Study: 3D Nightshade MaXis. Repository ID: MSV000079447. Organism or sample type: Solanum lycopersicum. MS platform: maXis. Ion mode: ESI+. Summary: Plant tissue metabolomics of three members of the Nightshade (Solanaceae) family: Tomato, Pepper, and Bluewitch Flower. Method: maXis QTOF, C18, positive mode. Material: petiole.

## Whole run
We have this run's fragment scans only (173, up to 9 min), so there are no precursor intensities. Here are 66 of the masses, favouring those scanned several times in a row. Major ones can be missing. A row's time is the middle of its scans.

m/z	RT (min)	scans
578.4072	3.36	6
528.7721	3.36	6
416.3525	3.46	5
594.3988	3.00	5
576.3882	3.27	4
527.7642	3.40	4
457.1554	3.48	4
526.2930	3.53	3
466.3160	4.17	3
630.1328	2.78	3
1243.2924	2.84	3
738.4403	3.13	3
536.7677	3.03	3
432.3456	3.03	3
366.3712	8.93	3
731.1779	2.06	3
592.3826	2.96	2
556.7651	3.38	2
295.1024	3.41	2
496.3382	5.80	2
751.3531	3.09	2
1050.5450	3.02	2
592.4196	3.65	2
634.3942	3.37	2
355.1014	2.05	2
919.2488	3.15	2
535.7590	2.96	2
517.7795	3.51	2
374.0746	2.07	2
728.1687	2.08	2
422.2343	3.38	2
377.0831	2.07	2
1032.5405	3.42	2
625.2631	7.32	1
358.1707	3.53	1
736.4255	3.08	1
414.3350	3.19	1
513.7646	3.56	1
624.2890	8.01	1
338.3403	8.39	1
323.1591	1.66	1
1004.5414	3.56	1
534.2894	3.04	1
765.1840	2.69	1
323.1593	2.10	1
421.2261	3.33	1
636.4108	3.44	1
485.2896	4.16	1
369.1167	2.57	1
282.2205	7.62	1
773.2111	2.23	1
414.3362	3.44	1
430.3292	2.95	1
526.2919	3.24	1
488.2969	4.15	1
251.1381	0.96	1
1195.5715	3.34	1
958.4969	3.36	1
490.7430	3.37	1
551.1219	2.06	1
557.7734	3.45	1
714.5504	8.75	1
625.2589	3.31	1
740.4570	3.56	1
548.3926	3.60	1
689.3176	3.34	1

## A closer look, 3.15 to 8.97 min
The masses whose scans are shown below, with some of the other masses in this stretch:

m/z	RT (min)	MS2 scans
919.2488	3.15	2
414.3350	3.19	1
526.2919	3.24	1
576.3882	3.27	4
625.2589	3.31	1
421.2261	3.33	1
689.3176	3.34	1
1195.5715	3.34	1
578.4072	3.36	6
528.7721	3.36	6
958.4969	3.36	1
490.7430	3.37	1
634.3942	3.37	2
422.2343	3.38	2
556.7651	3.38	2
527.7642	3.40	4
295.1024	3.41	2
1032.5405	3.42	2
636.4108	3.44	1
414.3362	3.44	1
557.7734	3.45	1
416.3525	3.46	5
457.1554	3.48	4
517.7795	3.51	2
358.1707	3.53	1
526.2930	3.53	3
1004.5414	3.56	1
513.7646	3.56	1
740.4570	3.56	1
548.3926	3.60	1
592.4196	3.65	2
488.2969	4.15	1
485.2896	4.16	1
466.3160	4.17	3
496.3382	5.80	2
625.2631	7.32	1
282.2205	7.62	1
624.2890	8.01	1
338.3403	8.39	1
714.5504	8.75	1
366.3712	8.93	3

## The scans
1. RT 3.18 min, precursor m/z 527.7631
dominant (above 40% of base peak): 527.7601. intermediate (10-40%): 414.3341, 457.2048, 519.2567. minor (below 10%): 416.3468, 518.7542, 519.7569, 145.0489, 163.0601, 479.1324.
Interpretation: Formula: undetermined. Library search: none.

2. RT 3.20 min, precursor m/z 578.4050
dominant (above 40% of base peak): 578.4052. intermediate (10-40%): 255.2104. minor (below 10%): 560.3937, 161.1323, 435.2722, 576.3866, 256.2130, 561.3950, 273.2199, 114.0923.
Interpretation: Precursor loses H2O to 560.3937. [M+H]+ of C33H55NO7; probably CC1CCC2(NC1)OC1CC3C4CCC5CC(OC6OC(CO)C(O)C(O)C6O)CCC5(C)C4CCC3(C)C1C2C or a near isomer. Likely class: Steroids and steroid derivatives.

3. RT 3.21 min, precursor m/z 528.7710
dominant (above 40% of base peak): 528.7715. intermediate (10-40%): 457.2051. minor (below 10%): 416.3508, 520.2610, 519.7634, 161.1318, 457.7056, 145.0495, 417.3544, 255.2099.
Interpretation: Formula: undetermined. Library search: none.

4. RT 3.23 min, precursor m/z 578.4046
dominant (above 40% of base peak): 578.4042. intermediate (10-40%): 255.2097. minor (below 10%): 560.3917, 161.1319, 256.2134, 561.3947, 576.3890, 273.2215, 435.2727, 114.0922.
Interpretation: Precursor loses H2O to 560.3917. [M+H]+ of C33H55NO7; probably CC1CCC2(NC1)OC1CC3C4CCC5CC(OC6OC(CO)C(O)C(O)C6O)CCC5(C)C4CCC3(C)C1C2C or a near isomer. Likely class: Steroids and steroid derivatives.

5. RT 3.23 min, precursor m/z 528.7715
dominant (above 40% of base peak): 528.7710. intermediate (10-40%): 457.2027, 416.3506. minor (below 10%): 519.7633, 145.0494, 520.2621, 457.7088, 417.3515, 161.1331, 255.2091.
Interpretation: By mass alone: 161.1331 C12H17+. Formula: undetermined. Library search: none.

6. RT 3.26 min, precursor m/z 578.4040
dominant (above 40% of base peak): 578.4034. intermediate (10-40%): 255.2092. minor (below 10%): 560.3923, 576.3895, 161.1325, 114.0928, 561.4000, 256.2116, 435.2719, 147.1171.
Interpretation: Precursor loses H2O to 560.3923. Tentatively CC1CCC2(NC1)OC1CC3C4CCC5CC(OC6OC(CO)C(O)C(O)C6O)CCC5(C)C4CCC3(C)C1C2C or a related isomer (C33H55NO7, [M+H]+). Likely class: Steroids and steroid derivatives.

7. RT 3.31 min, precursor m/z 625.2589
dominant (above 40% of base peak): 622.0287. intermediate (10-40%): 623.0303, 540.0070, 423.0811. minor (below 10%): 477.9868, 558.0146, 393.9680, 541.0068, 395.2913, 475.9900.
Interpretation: Tentative composition C36H37N2O8+. Some main peaks are unassigned, so the spectrum may be mixed.

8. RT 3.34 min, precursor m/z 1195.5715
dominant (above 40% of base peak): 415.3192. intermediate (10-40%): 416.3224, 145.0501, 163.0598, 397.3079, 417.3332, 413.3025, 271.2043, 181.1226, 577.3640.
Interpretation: Fragments: 415.3192 C27H43O3+, 163.0598 C6H11O5+, 145.0501 C6H9O4+. Tentatively CC(CCC1(O)OC2CC3C4CC=C5CC(OC6OC(CO)C(OC7OC(CO)C(O)C(OC8OCC(O)C(O)C8O)C7OC7OC(CO)C(O)C(O)C7O)C(O)C6O)CCC5(C)C4CCC3(C)C2C1C)COC1OC(CO)C(O)C(O)C1O or a related isomer (C56H92O28, [M+H-H2O]+). Likely class: Steroids and steroid derivatives.

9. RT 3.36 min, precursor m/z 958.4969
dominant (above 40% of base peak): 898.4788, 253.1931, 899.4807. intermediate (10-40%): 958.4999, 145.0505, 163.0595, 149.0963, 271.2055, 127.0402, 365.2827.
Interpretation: Precursor loses C2H4O2 to 898.4788. Tentative composition C47H76NO19+.

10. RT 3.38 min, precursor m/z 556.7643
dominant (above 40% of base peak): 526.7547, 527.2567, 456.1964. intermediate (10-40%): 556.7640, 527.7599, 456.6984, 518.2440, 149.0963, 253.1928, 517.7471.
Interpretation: Precursor loses CH2O to 526.7547. Formula: undetermined. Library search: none.

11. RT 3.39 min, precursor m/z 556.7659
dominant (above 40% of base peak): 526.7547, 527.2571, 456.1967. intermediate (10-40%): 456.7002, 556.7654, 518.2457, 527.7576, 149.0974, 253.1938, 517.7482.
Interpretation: Precursor loses CH2O to 526.7547. Formula: undetermined. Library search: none.

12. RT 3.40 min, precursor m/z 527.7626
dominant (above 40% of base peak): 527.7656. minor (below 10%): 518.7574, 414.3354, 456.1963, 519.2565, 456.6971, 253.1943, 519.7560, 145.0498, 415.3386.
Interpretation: Formula: undetermined. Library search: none.

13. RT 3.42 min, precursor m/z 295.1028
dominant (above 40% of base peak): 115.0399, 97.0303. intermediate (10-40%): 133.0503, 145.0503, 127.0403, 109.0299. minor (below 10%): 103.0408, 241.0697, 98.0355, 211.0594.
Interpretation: Precursor loses C6H10O5 to 133.0503, C6H12O6 to 115.0399. Assigned product ions: 133.0503 C5H9O4+, 115.0399 C5H7O3+. Ion C11H19O9+, likely [M+H]+ of C11H18O9; structure open.
Possible structures for C11H20O10 [M+H-H2O]+ (probability):
- Vicianose, OC1COC(OCC2OC(O)C(O)C(O)C2O)C(O)C1O: 12%
- other: 88%

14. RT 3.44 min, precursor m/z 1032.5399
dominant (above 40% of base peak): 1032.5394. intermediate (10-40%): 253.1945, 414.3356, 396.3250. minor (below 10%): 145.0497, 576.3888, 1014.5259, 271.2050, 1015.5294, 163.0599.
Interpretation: Precursor loses H2O to 1014.5259. [M+H]+ of C50H81NO21; probably Dehydrotomatine, CC1CCC2(NC1)OC1CC3C4CC=C5CC(OC6OC(CO)C(OC7OC(CO)C(O)C(OC8OCC(O)C(O)C8O)C7OC7OC(CO)C(O)C(O)C7O)C(O)C6O)CCC5(C)C4CCC3(C)C1C2C or a near isomer. Likely class: Steroids and steroid derivatives.
Possible structures for C50H81NO21 [M+H]+ (probability):
- Dehydrotomatine, CC1CCC2(NC1)OC1CC3C4CC=C5CC(OC6OC(CO)C(OC7OC(CO)C(O)C(OC8OCC(O)C(O)C8O)C7OC7OC(CO)C(O)C(O)C7O)C(O)C6O)CCC5(C)C4CCC3(C)C1C2C: 44%
- other: 56%

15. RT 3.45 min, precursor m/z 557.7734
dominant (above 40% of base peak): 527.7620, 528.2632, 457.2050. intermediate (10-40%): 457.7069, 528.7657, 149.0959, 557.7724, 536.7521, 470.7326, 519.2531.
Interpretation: Precursor loses CH2O to 527.7620. Formula: undetermined. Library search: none.

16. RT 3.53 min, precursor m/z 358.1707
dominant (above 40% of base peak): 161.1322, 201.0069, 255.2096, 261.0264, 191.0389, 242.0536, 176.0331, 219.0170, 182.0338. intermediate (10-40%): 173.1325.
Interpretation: By mass alone: 173.1325 C13H17+, 161.1322 C12H17+. Formula: undetermined. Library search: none.

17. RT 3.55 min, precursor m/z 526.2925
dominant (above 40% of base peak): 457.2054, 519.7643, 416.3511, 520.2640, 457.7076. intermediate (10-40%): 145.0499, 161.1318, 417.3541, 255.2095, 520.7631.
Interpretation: Formula: undetermined. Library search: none.

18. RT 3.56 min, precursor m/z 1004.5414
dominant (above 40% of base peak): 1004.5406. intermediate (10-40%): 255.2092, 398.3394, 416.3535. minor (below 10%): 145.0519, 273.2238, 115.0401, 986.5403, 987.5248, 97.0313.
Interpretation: Fragment formulas: 398.3394 C27H44NO+, 255.2092 C19H27+. Ion C49H82NO20+, likely [M+H]+ of C49H81NO20; structure open. Likely class: Steroids and steroid derivatives.
Possible structures for C49H81NO20 [M+H]+ (probability):
- CC1CCC2(NC1)OC1CC3C4CCC5CC(OC6OC(CO)C(OC7OC(CO)C(O)C(OC8OCC(O)C(O)C8O)C7OC7OCC(O)C(O)C7O)C(O)C6O)CCC5(C)C4CCC3(C)C1C2C (in silico): 12%
- other: 88%

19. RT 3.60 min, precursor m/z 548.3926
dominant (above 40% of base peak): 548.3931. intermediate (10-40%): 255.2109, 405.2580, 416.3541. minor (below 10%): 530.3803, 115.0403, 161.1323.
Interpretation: Precursor loses H2O to 530.3803, C5H8O4 to 416.3541. Peaks explained: 416.3541 C27H46NO2+, 255.2109 C19H27+. Ion C32H54NO6+, likely [M+H]+ of C32H53NO6; structure open. Likely class: Steroids and steroid derivatives.
Possible structures for C32H53NO6 [M+H]+ (probability):
- CC1CCC2(NC1)OC1CC3C4CCC5CC(OC6OCC(O)C(O)C6O)CCC5(C)C4CCC3(C)C1C2C (in silico): 18%
- other: 82%

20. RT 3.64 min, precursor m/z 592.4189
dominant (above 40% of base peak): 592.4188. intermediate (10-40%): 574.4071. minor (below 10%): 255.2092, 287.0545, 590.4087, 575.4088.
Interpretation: Precursor loses H2O to 574.4071. Tentative composition C34H58NO7+.
Possible structures for C34H57NO7 [M+H]+ (probability):
- CC1CCC2(OC3CC4C5CCC6CC(OC7OC(CO)C(O)C(O)C7O)CCC6(C)C5CCC4(C)C3C2C)N(C)C1 (in silico): 12%
- other: 88%

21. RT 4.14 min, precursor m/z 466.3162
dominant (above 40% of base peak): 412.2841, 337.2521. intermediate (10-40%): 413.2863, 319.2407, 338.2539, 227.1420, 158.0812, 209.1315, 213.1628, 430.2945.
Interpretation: C26H43NO6, [M+H]+: glycocholic acid or an isomer (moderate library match). CC(CCC(=O)NCC(=O)O)C1CCC2C3C(O)CC4CC(O)CCC4(C)C3CC(O)C12C Alternative with the same formula: glycohyocholic acid (CC(CCC(=O)NCC(=O)O)C1CCC2C3C(O)C(O)C4CC(O)CCC4(C)C3CCC12C). (Steroids and steroid derivatives)

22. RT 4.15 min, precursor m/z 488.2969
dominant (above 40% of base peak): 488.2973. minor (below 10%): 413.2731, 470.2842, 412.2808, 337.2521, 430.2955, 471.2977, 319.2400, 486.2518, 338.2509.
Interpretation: Appears at about the same time as scan 21, and together they fit one molecule, C26H43NO6, as [M+H]+ there and [M+Na]+ here. Precursor loses H2O to 470.2842. Assigned ions: 470.2842 C26H41NNaO5+, 412.2808 C24H39NNaO3+, 338.2509 C16H36NO6+. Tentatively glycocholic acid, CC(CCC(=O)NCC(=O)O)C1CCC2C3C(O)CC4CC(O)CCC4(C)C3CC(O)C12C (C26H43NO6, [M+Na]+). Likely class: Steroids and steroid derivatives.
Possible structures for C26H43NO6 [M+Na]+ (probability):
- glycocholic acid, CC(CCC(=O)NCC(=O)O)C1CCC2C3C(O)CC4CC(O)CCC4(C)C3CC(O)C12C: 61%
- CC(CCC(=O)NCC(=O)O)C1CCC2C3(O)CCC4CC(O)CCC4(C)C3CC(O)C12C: 4%
- other: 35%

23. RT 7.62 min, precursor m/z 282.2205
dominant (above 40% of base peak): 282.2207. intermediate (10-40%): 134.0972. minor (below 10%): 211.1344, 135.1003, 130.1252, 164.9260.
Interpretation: Tentatively DBDPA, CC(C)(C)c1ccc(Nc2ccc(C(C)(C)C)cc2)cc1 (C20H27N, [M+H]+). Likely class: Benzene and substituted derivatives.
Possible structures for C20H27N [M+H]+ (probability):
- DBDPA, CC(C)(C)c1ccc(Nc2ccc(C(C)(C)C)cc2)cc1: 65%
- N-phenyl-4-(2,4,4-trimethylpentan-2-yl)aniline, CC(C)(C)CC(C)(C)c1ccc(Nc2ccccc2)cc1: 3%
- other: 32%

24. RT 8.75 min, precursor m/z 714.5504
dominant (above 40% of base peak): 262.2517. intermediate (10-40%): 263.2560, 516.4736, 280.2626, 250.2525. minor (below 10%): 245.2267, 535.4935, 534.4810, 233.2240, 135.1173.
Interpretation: Tentatively the lipid HexCer 34:2;O3 (C40H75NO9, [M+H]+).

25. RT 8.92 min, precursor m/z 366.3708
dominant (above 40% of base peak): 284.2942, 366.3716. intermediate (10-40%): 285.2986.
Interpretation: Tentatively N-cyclohexyloctadecanamide, CCCCCCCCCCCCCCCCCC(=O)NC1CCCCC1 or a related isomer (C24H47NO, [M+H]+).

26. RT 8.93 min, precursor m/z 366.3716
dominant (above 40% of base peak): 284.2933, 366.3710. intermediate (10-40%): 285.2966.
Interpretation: [M+H]+ of C24H47NO; probably N-cyclohexyloctadecanamide, CCCCCCCCCCCCCCCCCC(=O)NC1CCCCC1 or a near isomer. Likely class: Fatty Acyls.

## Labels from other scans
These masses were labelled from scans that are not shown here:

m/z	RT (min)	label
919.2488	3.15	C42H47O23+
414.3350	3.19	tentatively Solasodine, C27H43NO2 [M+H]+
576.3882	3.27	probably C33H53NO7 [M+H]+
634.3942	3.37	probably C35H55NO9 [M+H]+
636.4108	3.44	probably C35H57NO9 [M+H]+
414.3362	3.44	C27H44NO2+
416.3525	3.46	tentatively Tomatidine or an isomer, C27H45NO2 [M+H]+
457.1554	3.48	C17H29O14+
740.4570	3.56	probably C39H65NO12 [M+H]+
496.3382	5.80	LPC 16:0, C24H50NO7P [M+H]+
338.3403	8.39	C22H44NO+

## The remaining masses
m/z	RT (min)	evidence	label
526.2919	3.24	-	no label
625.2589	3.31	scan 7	tentatively C36H37N2O8+ (the spectrum may be mixed)
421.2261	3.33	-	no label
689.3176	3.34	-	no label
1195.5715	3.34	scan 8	tentatively CC(CCC1(O)OC2CC3C4CC=C5CC(OC6OC(CO)C(OC7OC(CO)C(O)C(OC8OCC(O)C(O)C8O)C7OC7OC(CO)C(O)C(O)C7O)C(O)C6O)CCC5(C)C4CCC3(C)C2C1C)COC1OC(CO)C(O)C(O)C1O or an isomer, C56H92O28 [M+H-H2O]+
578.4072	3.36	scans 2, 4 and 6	likely CC1CCC2(NC1)OC1CC3C4CCC5CC(OC6OC(CO)C(O)C(O)C6O)CCC5(C)C4CCC3(C)C1C2C or an isomer, C33H55NO7 [M+H]+
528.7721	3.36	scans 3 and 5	no label
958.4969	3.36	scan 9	tentatively C47H76NO19+
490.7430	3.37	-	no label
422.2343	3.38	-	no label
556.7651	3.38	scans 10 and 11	no label
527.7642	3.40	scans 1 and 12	no label
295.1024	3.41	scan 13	probably C11H18O9 [M+H]+
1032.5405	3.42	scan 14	likely Dehydrotomatine or an isomer, C50H81NO21 [M+H]+
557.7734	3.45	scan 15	no label
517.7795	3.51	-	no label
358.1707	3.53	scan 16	no label
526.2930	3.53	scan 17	no label
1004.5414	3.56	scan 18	probably C49H81NO20 [M+H]+
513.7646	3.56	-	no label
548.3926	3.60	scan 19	probably C32H53NO6 [M+H]+
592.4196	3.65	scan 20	tentatively C34H58NO7+
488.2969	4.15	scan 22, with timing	probably [M+Na]+ of the molecule that gives 466.3160 (tentatively glycocholic acid or an isomer)
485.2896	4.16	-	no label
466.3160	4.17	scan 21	tentatively glycocholic acid or an isomer, C26H43NO6 [M+H]+
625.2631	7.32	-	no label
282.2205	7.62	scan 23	tentatively DBDPA, C20H27N [M+H]+, usually a lab contaminant
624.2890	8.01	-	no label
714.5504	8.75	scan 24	tentatively HexCer 34:2;O3, C40H75NO9 [M+H]+
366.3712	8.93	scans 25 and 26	likely N-cyclohexyloctadecanamide or an isomer, C24H47NO [M+H]+, usually a lab contaminant

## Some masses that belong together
- At 4.17 min, 2 masses probably come from one molecule, tentatively glycocholic acid or an isomer (C26H43NO6): 466.3160 [M+H]+ and 488.2969 [M+Na]+.